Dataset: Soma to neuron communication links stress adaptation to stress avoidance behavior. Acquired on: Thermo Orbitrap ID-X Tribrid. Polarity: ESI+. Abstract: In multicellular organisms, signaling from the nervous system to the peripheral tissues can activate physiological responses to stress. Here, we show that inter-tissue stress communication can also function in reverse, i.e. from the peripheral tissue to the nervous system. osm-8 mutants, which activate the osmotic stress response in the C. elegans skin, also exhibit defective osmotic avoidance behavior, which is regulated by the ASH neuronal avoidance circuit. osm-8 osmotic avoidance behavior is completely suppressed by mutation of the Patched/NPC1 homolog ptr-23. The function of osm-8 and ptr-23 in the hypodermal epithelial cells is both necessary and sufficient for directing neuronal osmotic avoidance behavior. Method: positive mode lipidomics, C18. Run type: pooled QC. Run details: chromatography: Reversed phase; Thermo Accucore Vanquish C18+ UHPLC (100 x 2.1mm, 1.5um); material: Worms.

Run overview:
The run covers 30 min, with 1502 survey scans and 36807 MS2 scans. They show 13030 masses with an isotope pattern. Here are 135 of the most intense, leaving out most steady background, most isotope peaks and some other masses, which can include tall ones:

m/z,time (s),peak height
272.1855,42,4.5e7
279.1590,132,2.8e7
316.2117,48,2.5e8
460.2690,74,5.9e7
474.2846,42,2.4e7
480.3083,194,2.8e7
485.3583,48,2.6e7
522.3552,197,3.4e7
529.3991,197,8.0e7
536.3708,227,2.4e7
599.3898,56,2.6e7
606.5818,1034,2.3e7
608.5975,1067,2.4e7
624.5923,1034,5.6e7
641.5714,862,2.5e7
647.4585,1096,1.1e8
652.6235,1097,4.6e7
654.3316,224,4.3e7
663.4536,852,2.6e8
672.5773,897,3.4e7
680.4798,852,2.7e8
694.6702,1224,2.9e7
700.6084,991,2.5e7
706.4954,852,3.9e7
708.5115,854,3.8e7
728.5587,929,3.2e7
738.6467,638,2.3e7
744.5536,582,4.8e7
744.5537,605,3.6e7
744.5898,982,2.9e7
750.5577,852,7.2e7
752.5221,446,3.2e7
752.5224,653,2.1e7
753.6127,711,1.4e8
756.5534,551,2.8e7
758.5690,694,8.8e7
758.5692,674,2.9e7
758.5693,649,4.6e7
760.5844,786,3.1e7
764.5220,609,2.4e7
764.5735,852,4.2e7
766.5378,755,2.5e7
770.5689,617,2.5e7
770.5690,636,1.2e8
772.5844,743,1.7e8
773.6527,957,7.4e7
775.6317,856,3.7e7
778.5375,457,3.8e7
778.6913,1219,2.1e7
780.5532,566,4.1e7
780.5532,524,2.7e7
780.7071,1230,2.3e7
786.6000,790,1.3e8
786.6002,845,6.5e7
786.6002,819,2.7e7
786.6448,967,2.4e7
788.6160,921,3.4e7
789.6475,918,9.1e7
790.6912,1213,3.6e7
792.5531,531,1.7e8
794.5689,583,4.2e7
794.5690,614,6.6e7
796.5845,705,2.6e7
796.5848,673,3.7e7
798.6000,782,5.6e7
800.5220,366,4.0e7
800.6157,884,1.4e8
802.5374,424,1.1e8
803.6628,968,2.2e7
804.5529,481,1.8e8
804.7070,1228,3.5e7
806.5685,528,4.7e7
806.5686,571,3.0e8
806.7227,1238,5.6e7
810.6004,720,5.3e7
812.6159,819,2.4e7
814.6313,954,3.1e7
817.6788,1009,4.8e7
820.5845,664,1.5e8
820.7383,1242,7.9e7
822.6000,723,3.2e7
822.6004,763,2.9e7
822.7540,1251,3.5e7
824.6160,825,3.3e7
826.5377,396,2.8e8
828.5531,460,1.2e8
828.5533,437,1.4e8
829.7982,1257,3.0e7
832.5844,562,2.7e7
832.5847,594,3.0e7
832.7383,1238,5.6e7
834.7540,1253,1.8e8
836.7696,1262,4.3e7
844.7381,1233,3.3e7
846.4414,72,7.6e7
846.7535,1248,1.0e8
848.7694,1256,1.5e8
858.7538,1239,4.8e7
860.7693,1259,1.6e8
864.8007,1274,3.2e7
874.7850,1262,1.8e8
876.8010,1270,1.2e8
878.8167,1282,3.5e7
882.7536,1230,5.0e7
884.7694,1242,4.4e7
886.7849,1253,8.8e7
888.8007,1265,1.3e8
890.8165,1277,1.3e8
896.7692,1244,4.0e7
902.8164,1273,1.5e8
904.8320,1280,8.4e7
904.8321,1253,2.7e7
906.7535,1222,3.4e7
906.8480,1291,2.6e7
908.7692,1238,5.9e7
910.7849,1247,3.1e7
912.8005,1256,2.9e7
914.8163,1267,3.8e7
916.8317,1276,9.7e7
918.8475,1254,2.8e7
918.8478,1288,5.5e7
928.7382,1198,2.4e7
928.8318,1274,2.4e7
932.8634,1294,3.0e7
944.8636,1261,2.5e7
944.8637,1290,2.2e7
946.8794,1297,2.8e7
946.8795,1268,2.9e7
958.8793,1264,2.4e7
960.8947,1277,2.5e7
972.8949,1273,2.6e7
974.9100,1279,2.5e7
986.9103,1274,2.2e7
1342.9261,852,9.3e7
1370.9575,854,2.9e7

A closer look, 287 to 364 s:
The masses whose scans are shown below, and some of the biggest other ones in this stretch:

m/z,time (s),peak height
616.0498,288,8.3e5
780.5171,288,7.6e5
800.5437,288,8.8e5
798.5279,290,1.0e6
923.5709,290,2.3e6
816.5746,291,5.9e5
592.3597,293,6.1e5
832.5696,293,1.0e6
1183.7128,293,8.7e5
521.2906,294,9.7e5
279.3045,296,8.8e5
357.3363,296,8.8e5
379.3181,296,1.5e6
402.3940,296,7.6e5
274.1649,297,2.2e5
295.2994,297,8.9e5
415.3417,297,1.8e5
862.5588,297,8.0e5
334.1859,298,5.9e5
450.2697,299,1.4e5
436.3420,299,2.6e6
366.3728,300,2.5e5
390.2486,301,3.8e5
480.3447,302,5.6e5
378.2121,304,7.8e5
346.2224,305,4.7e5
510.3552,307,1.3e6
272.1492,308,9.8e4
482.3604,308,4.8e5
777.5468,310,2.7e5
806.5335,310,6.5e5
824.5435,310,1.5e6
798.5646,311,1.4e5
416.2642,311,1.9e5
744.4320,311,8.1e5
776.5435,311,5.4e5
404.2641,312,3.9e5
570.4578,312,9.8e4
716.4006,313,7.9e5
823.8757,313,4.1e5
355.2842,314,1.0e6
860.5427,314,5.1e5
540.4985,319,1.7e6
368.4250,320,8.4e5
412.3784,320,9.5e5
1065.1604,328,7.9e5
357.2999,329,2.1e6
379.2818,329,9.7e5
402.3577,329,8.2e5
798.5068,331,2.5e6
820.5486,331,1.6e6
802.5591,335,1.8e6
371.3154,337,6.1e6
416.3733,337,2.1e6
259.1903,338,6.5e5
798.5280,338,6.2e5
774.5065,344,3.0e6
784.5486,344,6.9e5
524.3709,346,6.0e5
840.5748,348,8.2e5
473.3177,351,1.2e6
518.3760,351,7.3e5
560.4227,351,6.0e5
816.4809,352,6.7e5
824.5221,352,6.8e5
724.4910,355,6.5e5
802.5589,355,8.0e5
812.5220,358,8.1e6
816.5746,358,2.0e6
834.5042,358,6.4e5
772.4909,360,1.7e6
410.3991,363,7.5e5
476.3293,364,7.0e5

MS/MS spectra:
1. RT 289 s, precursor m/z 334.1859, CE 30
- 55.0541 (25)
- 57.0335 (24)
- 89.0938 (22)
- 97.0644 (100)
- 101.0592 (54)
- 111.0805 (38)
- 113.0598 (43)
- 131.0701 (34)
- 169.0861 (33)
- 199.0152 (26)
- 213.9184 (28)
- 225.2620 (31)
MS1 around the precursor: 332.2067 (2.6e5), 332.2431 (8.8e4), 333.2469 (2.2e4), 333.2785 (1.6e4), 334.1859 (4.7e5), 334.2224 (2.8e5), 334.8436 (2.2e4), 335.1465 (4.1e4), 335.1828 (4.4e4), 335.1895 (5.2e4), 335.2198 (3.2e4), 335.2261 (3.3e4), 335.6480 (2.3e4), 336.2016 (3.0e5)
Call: Composition C15H28NO7+; not identified further. A better scan would help confirm this.
Peaks: 55.0541: C4H7+ | 57.0335: C3H5O+ | 97.0644: C6H9O+ | 101.0592: C5H9O2+ | 111.0805: C7H11O+ | 113.0598: C6H9O2+ | 131.0701: C6H11O3+ | 169.0861: C9H13O3+

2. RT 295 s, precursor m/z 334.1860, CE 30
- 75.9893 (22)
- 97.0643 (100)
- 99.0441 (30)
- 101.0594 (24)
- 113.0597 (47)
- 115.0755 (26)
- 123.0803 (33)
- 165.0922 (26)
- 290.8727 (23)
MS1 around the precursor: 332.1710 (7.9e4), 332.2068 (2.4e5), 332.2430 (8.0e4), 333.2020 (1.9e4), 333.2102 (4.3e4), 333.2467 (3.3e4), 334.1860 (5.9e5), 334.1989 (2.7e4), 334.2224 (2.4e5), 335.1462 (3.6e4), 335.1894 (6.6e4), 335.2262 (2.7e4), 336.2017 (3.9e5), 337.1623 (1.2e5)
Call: Composition C15H28NO7+; not identified further.
Peaks: 97.0643: C6H9O+ | 99.0441: C5H7O2+ | 101.0594: C5H9O2+ | 113.0597: C6H9O2+ | 115.0755: C6H11O2+ | 123.0803: C8H11O+

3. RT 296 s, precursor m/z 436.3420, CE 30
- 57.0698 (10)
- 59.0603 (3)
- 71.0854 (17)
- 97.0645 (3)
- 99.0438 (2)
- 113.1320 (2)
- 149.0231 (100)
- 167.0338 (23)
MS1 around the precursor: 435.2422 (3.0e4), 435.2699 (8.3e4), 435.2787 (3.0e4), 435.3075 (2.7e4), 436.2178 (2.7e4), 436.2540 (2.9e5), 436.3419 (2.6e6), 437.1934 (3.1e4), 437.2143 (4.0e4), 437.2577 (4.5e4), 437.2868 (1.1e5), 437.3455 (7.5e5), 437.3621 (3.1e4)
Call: Ion C26H46NO4+, likely [M+NH4]+ of C26H42O4; structure open. Likely class: Benzene and substituted derivatives.
Peaks: 57.0698: C4H9+ | 71.0854: C5H11+ | 149.0231: C8H5O3+ | 167.0338: C8H7O4+

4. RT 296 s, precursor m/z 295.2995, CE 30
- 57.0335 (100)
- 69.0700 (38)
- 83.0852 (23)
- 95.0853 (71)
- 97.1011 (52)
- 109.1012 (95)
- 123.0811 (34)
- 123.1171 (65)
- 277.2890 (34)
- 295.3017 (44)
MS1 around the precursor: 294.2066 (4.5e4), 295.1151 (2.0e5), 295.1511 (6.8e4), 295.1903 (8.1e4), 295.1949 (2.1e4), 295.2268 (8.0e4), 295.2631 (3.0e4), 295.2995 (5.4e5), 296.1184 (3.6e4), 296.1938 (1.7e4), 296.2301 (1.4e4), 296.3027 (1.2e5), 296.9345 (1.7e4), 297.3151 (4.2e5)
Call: Composition C20H39O+; not identified further.
Peaks: 57.0335: C3H5O+ | 69.0700: C5H9+ | 83.0852: C6H11+ | 95.0853: C7H11+ | 97.1011: C7H13+ | 109.1012: C8H13+ | 123.1171: C9H15+ | 277.2890: C20H37+ | 295.3017: C20H39O+ (precursor)

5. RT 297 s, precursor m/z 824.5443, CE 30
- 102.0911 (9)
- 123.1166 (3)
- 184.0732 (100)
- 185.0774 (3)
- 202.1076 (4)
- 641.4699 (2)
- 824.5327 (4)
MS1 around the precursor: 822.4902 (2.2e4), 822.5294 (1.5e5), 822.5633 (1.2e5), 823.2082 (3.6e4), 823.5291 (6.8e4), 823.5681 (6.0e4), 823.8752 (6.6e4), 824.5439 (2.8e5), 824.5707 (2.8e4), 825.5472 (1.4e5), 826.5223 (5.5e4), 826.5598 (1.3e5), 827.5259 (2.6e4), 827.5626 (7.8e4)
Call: Composition C45H79NO10P+; not identified further.
Peaks: 102.0911: C5H12NO+ | 184.0732: C5H15NO4P+ | 824.5327: C45H79NO10P+ (precursor)

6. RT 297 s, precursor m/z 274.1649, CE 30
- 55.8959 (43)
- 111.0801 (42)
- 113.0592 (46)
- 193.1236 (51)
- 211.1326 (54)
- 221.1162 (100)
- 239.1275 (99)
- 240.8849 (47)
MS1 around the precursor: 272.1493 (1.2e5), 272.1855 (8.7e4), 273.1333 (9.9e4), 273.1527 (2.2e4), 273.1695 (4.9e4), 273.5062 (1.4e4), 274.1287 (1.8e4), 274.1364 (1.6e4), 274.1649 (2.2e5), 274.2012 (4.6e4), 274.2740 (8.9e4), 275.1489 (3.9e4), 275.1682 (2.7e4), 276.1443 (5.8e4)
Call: Ion C13H24NO5+, likely [M+NH4]+ of C13H20O5; structure open.
Peaks: 111.0801: C7H11O+ | 113.0592: C6H9O2+ | 211.1326: C12H19O3+ | 221.1162: C13H17O3+ | 239.1275: C13H19O4+

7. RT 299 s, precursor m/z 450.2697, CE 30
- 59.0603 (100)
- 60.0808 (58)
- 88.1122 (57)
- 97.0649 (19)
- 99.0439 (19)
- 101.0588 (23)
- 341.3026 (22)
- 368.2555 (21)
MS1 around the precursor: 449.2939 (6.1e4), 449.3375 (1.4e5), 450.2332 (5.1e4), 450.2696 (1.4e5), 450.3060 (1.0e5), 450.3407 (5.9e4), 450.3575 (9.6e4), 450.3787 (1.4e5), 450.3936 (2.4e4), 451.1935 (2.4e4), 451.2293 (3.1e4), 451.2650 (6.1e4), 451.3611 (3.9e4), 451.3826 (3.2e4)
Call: Low-mass fragments fit 99.0439 C5H7O2+, 97.0649 C6H9O+, 88.1122 C5H14N+, 60.0808 C3H10N+, 59.0603 C2H7N2+. No confident formula. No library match. The spectrum may be mixed.

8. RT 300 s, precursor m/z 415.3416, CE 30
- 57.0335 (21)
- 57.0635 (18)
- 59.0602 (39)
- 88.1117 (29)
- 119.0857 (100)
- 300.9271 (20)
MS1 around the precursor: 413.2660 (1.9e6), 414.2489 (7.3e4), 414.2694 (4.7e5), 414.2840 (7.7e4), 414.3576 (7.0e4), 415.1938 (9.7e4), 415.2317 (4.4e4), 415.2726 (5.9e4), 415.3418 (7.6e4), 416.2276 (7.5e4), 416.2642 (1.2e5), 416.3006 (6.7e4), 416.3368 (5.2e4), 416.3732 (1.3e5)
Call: Ion C24H47O5+, likely [M+H]+ of C24H46O5; structure open. Likely class: Glycerolipids. A better scan would help confirm this. The spectrum may be mixed.
Peaks: 57.0335: C3H5O+ | 119.0857: C9H11+
Structure candidates for C24H48O6 [M+H-H2O]+, most likely first: 3-(2,3-Dihydroxypropoxy)-2-hydroxypropyl stearate, CCCCCCCCCCCCCCCCCC(=O)OCC(O)COCC(O)CO, p=0.10 | [2-(2,3-dihydroxypropoxy)-3-hydroxypropyl] octadecanoate, CCCCCCCCCCCCCCCCCC(=O)OCC(CO)OCC(O)CO, p=0.03 | other, p=0.87

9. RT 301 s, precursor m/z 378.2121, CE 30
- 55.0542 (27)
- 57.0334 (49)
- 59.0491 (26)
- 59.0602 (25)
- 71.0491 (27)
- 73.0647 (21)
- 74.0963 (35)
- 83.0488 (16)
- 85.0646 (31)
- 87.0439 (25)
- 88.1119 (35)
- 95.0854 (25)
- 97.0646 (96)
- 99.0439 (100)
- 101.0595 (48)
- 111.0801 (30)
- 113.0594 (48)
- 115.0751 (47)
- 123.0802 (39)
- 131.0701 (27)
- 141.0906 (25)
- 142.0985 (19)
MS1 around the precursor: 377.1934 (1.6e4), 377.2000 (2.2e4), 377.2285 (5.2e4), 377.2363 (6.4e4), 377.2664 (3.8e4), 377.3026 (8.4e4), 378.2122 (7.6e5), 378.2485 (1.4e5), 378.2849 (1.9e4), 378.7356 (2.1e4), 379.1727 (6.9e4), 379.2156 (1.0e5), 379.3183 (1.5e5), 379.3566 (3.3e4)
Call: Composition C17H32NO8+; not identified further.
Peaks: 55.0542: C4H7+ | 57.0334: C3H5O+ | 59.0491: C3H7O+ | 71.0491: C4H7O+ | 73.0647: C4H9O+ | 83.0488: C5H7O+ | 85.0646: C5H9O+ | 87.0439: C4H7O2+ | 95.0854: C7H11+ | 97.0646: C6H9O+ | 99.0439: C5H7O2+ | 101.0595: C5H9O2+ | 111.0801: C7H11O+ | 113.0594: C6H9O2+ | 115.0751: C6H11O2+ | 123.0802: C8H11O+ | 131.0701: C6H11O3+ | 141.0906: C8H13O2+

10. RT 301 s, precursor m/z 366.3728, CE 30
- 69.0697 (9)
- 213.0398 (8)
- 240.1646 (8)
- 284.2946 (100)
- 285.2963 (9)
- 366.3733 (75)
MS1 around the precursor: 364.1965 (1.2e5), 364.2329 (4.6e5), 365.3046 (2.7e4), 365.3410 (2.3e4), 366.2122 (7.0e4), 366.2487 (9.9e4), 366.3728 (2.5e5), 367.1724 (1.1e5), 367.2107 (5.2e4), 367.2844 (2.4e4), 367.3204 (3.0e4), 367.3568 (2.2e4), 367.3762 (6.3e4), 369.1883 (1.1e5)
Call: Composition C24H48NO+; not identified further.
Peaks: 69.0697: C5H9+ | 284.2946: C18H38NO+ | 366.3733: C24H48NO+ (precursor)
Structure candidates for C24H47NO [M+H]+, most likely first: N-cyclohexyloctadecanamide, CCCCCCCCCCCCCCCCCC(=O)NC1CCCCC1, p=0.09 | N-cyclohexyl-7-ethyl-2-pentylundecanamide, CCCCCC(CCCCC(CC)CCCC)C(=O)NC1CCCCC1, p=0.05 | other, p=0.86

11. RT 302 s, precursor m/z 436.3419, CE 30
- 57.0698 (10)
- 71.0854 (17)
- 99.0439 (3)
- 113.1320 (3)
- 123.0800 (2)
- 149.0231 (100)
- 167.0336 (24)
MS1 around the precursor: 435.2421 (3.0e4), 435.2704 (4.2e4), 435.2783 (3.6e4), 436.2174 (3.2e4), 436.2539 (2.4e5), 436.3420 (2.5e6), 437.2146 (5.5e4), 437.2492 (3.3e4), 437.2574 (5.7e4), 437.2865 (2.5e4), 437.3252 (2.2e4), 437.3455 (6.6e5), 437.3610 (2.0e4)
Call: Ion C26H46NO4+, likely [M+NH4]+ of C26H42O4; structure open. Likely class: Benzene and substituted derivatives.
Peaks: 57.0698: C4H9+ | 71.0854: C5H11+ | 149.0231: C8H5O3+ | 167.0336: C8H7O4+

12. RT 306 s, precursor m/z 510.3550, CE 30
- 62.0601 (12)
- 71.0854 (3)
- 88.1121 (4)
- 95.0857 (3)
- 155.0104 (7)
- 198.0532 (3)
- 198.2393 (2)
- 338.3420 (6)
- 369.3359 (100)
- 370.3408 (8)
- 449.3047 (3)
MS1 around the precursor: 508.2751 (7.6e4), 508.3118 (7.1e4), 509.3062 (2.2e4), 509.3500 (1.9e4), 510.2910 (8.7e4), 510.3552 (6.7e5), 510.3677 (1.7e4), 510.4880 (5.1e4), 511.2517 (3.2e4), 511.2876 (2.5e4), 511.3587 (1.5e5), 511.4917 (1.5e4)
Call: [M+H]+ of LPE 20:0, C25H52NO7P (rule-based lipid annotation).
Peaks: 62.0601: C2H8NO+ | 155.0104: C3H8O5P+ | 338.3420: C22H44NO+ | 369.3359: C23H45O3+

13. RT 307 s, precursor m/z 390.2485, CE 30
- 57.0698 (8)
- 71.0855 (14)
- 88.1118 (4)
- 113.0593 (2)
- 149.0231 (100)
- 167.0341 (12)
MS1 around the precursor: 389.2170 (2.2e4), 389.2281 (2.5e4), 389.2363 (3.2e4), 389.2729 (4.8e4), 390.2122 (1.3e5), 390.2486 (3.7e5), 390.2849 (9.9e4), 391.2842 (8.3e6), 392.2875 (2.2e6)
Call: Low-mass fragments fit 71.0855 C5H11+, 57.0698 C4H9+. No confident formula. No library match.

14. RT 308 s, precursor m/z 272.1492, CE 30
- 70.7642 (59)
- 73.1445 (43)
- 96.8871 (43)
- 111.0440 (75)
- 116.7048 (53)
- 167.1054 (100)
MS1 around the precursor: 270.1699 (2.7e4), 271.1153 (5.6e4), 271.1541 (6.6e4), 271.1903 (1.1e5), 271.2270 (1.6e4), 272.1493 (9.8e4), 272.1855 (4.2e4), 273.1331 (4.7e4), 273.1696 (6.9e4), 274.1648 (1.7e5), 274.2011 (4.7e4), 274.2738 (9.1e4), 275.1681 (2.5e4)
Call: Composition C13H22NO5+; not identified further. A better scan would help confirm this. Some main peaks are unassigned, so the spectrum may be mixed.

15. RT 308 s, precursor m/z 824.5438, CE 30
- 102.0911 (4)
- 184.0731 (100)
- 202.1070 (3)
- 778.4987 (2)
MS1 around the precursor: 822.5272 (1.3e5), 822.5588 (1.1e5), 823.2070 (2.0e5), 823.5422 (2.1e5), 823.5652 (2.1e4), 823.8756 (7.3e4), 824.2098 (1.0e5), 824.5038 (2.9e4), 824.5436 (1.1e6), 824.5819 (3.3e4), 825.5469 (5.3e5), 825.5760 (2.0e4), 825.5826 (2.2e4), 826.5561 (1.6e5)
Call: Composition C45H79NO10P+; not identified further.
Peaks: 184.0731: C5H15NO4P+

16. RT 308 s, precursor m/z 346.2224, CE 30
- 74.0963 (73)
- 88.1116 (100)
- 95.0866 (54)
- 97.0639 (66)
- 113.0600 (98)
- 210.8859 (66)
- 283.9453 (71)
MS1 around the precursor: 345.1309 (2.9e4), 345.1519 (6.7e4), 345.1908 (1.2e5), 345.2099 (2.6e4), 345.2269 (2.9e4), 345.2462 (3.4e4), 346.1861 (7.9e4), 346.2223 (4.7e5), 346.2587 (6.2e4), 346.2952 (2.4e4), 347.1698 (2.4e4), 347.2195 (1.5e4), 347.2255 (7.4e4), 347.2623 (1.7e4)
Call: Ion formula probably C17H32NO6+.
Peaks: 74.0963: C4H12N+ | 88.1116: C5H14N+ | 97.0639: C6H9O+ | 113.0600: C6H9O2+

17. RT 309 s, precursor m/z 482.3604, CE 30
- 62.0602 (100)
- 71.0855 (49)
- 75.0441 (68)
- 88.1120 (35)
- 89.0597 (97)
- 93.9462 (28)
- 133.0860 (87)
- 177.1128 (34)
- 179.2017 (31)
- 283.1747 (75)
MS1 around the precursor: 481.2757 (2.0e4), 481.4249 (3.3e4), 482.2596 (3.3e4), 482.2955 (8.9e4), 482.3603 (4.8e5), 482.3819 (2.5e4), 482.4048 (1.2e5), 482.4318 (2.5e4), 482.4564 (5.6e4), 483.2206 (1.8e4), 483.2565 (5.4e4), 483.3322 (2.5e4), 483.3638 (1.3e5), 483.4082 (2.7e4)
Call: Ion formula probably C24H53NO6P+.
Peaks: 62.0602: C2H8NO+ | 71.0855: C5H11+ | 75.0441: C3H7O2+ | 88.1120: C5H14N+

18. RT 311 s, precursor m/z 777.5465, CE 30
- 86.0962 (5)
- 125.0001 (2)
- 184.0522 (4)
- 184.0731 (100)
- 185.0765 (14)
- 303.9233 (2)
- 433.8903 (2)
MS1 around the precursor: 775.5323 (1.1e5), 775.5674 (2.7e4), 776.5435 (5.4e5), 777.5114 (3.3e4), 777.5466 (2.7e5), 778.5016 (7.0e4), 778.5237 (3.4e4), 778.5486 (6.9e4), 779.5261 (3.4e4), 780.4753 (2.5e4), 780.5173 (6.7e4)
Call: A weak lead: PS 35:1, C41H78NO10P, [M+H]+. The selected precursor is its M+1 isotope peak.

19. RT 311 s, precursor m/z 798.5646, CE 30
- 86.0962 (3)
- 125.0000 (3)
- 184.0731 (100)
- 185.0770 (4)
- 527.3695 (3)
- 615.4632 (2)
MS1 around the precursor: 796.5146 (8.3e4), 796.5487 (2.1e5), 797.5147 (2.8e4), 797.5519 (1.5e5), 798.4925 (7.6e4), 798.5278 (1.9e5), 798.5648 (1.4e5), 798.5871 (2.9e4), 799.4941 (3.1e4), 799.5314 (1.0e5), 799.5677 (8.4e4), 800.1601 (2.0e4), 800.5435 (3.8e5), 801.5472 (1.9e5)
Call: [M+H]+ of PC 36:4;O, C44H80NO9P.
Peaks: 184.0731: C5H15NO4P+

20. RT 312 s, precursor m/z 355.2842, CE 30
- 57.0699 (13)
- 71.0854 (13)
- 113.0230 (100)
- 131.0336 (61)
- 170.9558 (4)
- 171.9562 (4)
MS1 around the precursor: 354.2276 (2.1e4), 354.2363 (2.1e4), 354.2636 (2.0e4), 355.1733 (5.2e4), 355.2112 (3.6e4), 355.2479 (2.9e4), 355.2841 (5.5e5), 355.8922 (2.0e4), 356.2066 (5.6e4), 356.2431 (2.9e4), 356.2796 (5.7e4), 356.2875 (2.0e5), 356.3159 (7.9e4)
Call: Ion C21H39O4+, likely [M+H]+ of C21H38O4; structure open. Likely class: Fatty Acyls.
Peaks: 57.0699: C4H9+ | 71.0854: C5H11+ | 113.0230: C5H5O3+ | 131.0336: C5H7O4+

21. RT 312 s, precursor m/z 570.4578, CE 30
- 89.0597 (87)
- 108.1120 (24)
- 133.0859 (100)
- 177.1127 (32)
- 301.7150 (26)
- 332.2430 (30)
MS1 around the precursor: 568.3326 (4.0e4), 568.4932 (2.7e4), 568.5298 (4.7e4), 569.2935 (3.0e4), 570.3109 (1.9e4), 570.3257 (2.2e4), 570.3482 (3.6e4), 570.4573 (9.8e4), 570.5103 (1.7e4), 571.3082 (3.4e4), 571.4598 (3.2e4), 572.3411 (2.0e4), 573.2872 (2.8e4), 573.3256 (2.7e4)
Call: Ion C29H64NO9+, likely [M+NH4]+ of C29H60O9; structure open. Likely class: Organooxygen compounds. A better scan would help confirm this.
Peaks: 89.0597: C4H9O2+ | 133.0859: C6H13O3+ | 177.1127: C8H17O4+
Structure candidates for C29H60O9 [M+NH4]+, most likely first: CCCCCCCCCCCCCOCCOCCOCCOCCOCCOCCOCCOCCO, p=0.29 | CC(C)CCCCCCCCCCOCCOCCOCCOCCOCCOCCOCCOCCO, p=0.04 | CCCCCCCCCCCCOCC(C)OCCOCCOCCOCCOCCOCCOCCO, p=0.03 | other, p=0.64

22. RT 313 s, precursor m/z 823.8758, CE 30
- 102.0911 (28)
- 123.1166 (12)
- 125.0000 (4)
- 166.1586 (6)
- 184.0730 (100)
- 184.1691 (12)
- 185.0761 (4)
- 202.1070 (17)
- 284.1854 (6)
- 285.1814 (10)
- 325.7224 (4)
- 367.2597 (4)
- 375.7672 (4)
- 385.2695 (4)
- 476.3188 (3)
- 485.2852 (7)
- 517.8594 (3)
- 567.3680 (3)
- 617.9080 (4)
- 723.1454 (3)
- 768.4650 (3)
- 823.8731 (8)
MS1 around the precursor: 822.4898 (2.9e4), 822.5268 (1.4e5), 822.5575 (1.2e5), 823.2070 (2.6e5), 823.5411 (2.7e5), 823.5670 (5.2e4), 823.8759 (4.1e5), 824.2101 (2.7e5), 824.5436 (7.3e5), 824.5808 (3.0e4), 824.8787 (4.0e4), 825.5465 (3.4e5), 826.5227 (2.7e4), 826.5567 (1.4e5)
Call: Low-mass fragments fit 166.1586 C11H20N+, 123.1166 C9H15+, 102.0911 C5H12NO+. No confident formula. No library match. The spectrum may be mixed.

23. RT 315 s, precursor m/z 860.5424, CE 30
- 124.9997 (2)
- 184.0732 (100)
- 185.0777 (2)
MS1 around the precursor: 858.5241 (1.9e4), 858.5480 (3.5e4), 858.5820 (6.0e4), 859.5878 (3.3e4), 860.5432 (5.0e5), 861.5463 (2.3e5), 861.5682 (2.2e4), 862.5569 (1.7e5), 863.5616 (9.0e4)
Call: Ion formula probably C46H80NNaO10P+. This ion alone may not settle the call.

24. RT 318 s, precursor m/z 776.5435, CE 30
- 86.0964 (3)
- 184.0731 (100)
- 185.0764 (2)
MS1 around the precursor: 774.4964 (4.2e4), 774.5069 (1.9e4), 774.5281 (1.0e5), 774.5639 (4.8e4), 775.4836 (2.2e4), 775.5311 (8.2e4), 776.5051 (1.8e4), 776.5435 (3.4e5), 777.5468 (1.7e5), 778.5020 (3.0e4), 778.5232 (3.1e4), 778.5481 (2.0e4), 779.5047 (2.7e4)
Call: A weak lead: PS 35:1, C41H78NO10P, [M+H]+.
Peaks: 184.0731: C5H15NO4P+

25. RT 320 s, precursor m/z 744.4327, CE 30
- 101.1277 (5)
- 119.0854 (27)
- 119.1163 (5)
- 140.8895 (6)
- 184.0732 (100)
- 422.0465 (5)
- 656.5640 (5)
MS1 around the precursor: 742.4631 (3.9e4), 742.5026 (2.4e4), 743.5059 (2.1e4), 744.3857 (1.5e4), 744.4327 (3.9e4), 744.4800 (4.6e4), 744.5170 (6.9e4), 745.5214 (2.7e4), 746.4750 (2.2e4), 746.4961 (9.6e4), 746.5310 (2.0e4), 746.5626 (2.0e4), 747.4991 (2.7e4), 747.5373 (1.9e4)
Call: Low-mass fragments fit 119.0854 C9H11+. Candidate ion formulas, none certain: C41H62NO11+ 0.08. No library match. The spectrum may be mixed.

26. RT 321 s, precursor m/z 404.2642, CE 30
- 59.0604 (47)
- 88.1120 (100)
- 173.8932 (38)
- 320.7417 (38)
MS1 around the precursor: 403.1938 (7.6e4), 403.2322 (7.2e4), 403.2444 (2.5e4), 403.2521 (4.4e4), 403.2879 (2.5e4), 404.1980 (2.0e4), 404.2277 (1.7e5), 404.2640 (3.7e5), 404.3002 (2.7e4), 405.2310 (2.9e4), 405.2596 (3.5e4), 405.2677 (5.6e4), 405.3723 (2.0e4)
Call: Ion formula probably C20H38NO7+. A better scan would help confirm this. Some main peaks are unassigned, so the spectrum may be mixed.

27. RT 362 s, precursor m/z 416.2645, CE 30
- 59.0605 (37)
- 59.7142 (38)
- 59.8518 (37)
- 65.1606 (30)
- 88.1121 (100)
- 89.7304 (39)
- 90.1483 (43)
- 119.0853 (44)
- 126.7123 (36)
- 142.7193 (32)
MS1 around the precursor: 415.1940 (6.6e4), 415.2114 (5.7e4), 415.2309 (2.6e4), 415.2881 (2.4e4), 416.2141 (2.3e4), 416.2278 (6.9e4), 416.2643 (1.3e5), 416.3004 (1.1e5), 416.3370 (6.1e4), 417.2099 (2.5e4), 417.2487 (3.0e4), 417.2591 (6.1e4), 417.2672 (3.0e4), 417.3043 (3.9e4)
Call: Ion formula probably C21H38NO7+. This ion alone may not settle the call. Some main peaks are unassigned, so the spectrum may be mixed. The spectrum may be mixed.

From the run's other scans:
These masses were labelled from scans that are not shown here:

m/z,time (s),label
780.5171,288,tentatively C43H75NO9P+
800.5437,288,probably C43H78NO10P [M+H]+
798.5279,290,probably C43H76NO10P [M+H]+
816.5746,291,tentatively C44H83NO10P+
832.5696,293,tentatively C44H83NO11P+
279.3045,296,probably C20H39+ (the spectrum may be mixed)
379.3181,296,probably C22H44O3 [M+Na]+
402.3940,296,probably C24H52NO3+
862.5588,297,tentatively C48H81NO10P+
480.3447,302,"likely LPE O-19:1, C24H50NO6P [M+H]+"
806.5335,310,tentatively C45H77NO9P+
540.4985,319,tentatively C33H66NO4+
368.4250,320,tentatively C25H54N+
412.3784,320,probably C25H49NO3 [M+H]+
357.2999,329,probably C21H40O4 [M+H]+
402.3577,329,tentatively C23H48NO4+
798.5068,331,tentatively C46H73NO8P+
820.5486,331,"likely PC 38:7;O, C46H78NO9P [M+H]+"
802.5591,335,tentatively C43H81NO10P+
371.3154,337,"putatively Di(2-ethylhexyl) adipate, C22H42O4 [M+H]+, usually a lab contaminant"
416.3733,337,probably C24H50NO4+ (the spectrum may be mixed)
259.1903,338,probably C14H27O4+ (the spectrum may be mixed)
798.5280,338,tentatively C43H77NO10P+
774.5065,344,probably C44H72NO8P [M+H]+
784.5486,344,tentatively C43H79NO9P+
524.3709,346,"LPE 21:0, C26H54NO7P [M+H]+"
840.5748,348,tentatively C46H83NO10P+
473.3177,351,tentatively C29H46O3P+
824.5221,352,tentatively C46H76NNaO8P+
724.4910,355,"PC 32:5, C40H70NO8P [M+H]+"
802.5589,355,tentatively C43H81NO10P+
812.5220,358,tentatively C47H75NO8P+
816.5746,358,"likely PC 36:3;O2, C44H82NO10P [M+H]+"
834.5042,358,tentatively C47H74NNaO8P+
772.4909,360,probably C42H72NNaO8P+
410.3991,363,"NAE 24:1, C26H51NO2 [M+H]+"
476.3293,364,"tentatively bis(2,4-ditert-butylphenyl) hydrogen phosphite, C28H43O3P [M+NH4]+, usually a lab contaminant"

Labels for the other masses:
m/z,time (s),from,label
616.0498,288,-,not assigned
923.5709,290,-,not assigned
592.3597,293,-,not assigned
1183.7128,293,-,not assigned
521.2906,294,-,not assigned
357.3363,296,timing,probably [M+H]+ of the molecule that gives 379.3181 (C22H44O3)
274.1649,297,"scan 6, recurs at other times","probably C13H20O5 [M+NH4]+ (perhaps background, or a peak's tail)"
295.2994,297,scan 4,C20H39O+
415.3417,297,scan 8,probably C24H46O5 [M+H]+ (the spectrum may be mixed)
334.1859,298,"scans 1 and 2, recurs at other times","probably C15H28NO7+ (perhaps background, or a peak's tail)"
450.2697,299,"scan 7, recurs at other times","not assigned (perhaps background, or a peak's tail)"
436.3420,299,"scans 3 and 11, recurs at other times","probably C26H42O4 [M+NH4]+ (perhaps background, or a peak's tail)"
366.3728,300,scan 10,C24H48NO+
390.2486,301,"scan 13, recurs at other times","not assigned (perhaps background, or a peak's tail)"
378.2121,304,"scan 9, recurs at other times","C17H32NO8+ (perhaps background, or a peak's tail)"
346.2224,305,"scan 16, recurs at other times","tentatively C17H32NO6+ (perhaps background, or a peak's tail)"
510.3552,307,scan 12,"LPE 20:0, C25H52NO7P [M+H]+"
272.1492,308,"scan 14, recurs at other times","probably C13H22NO5+ (the spectrum may be mixed) (perhaps background, or a peak's tail)"
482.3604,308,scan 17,tentatively C24H53NO6P+
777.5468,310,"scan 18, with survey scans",probably an isotope peak of 776.5435
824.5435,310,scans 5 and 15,C45H79NO10P+
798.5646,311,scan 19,"PC 36:4;O, C44H80NO9P [M+H]+"
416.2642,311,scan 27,tentatively C21H38NO7+ (the spectrum may be mixed)
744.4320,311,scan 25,not assigned
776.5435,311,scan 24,"tentatively PS 35:1, C41H78NO10P [M+H]+"
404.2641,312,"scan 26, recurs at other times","tentatively C20H38NO7+ (the spectrum may be mixed) (perhaps background, or a peak's tail)"
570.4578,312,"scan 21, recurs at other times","probably C29H60O9 [M+NH4]+ (perhaps background, or a peak's tail)"
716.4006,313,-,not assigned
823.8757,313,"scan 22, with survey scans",probably an isotope peak of 823.2068
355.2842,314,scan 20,probably C21H38O4 [M+H]+
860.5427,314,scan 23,tentatively C46H80NNaO10P+
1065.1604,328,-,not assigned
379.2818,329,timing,probably [M+Na]+ of the molecule that gives 357.2999 (C21H40O4)
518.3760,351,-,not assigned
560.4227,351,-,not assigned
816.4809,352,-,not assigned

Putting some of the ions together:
- At 296 s, 2 masses probably come from one molecule, C22H44O3: 379.3181 [M+Na]+ and 357.3363 [M+H]+.
- At 329 s, 2 masses probably come from one molecule, C21H40O4: 357.2999 [M+H]+ and 379.2818 [M+Na]+.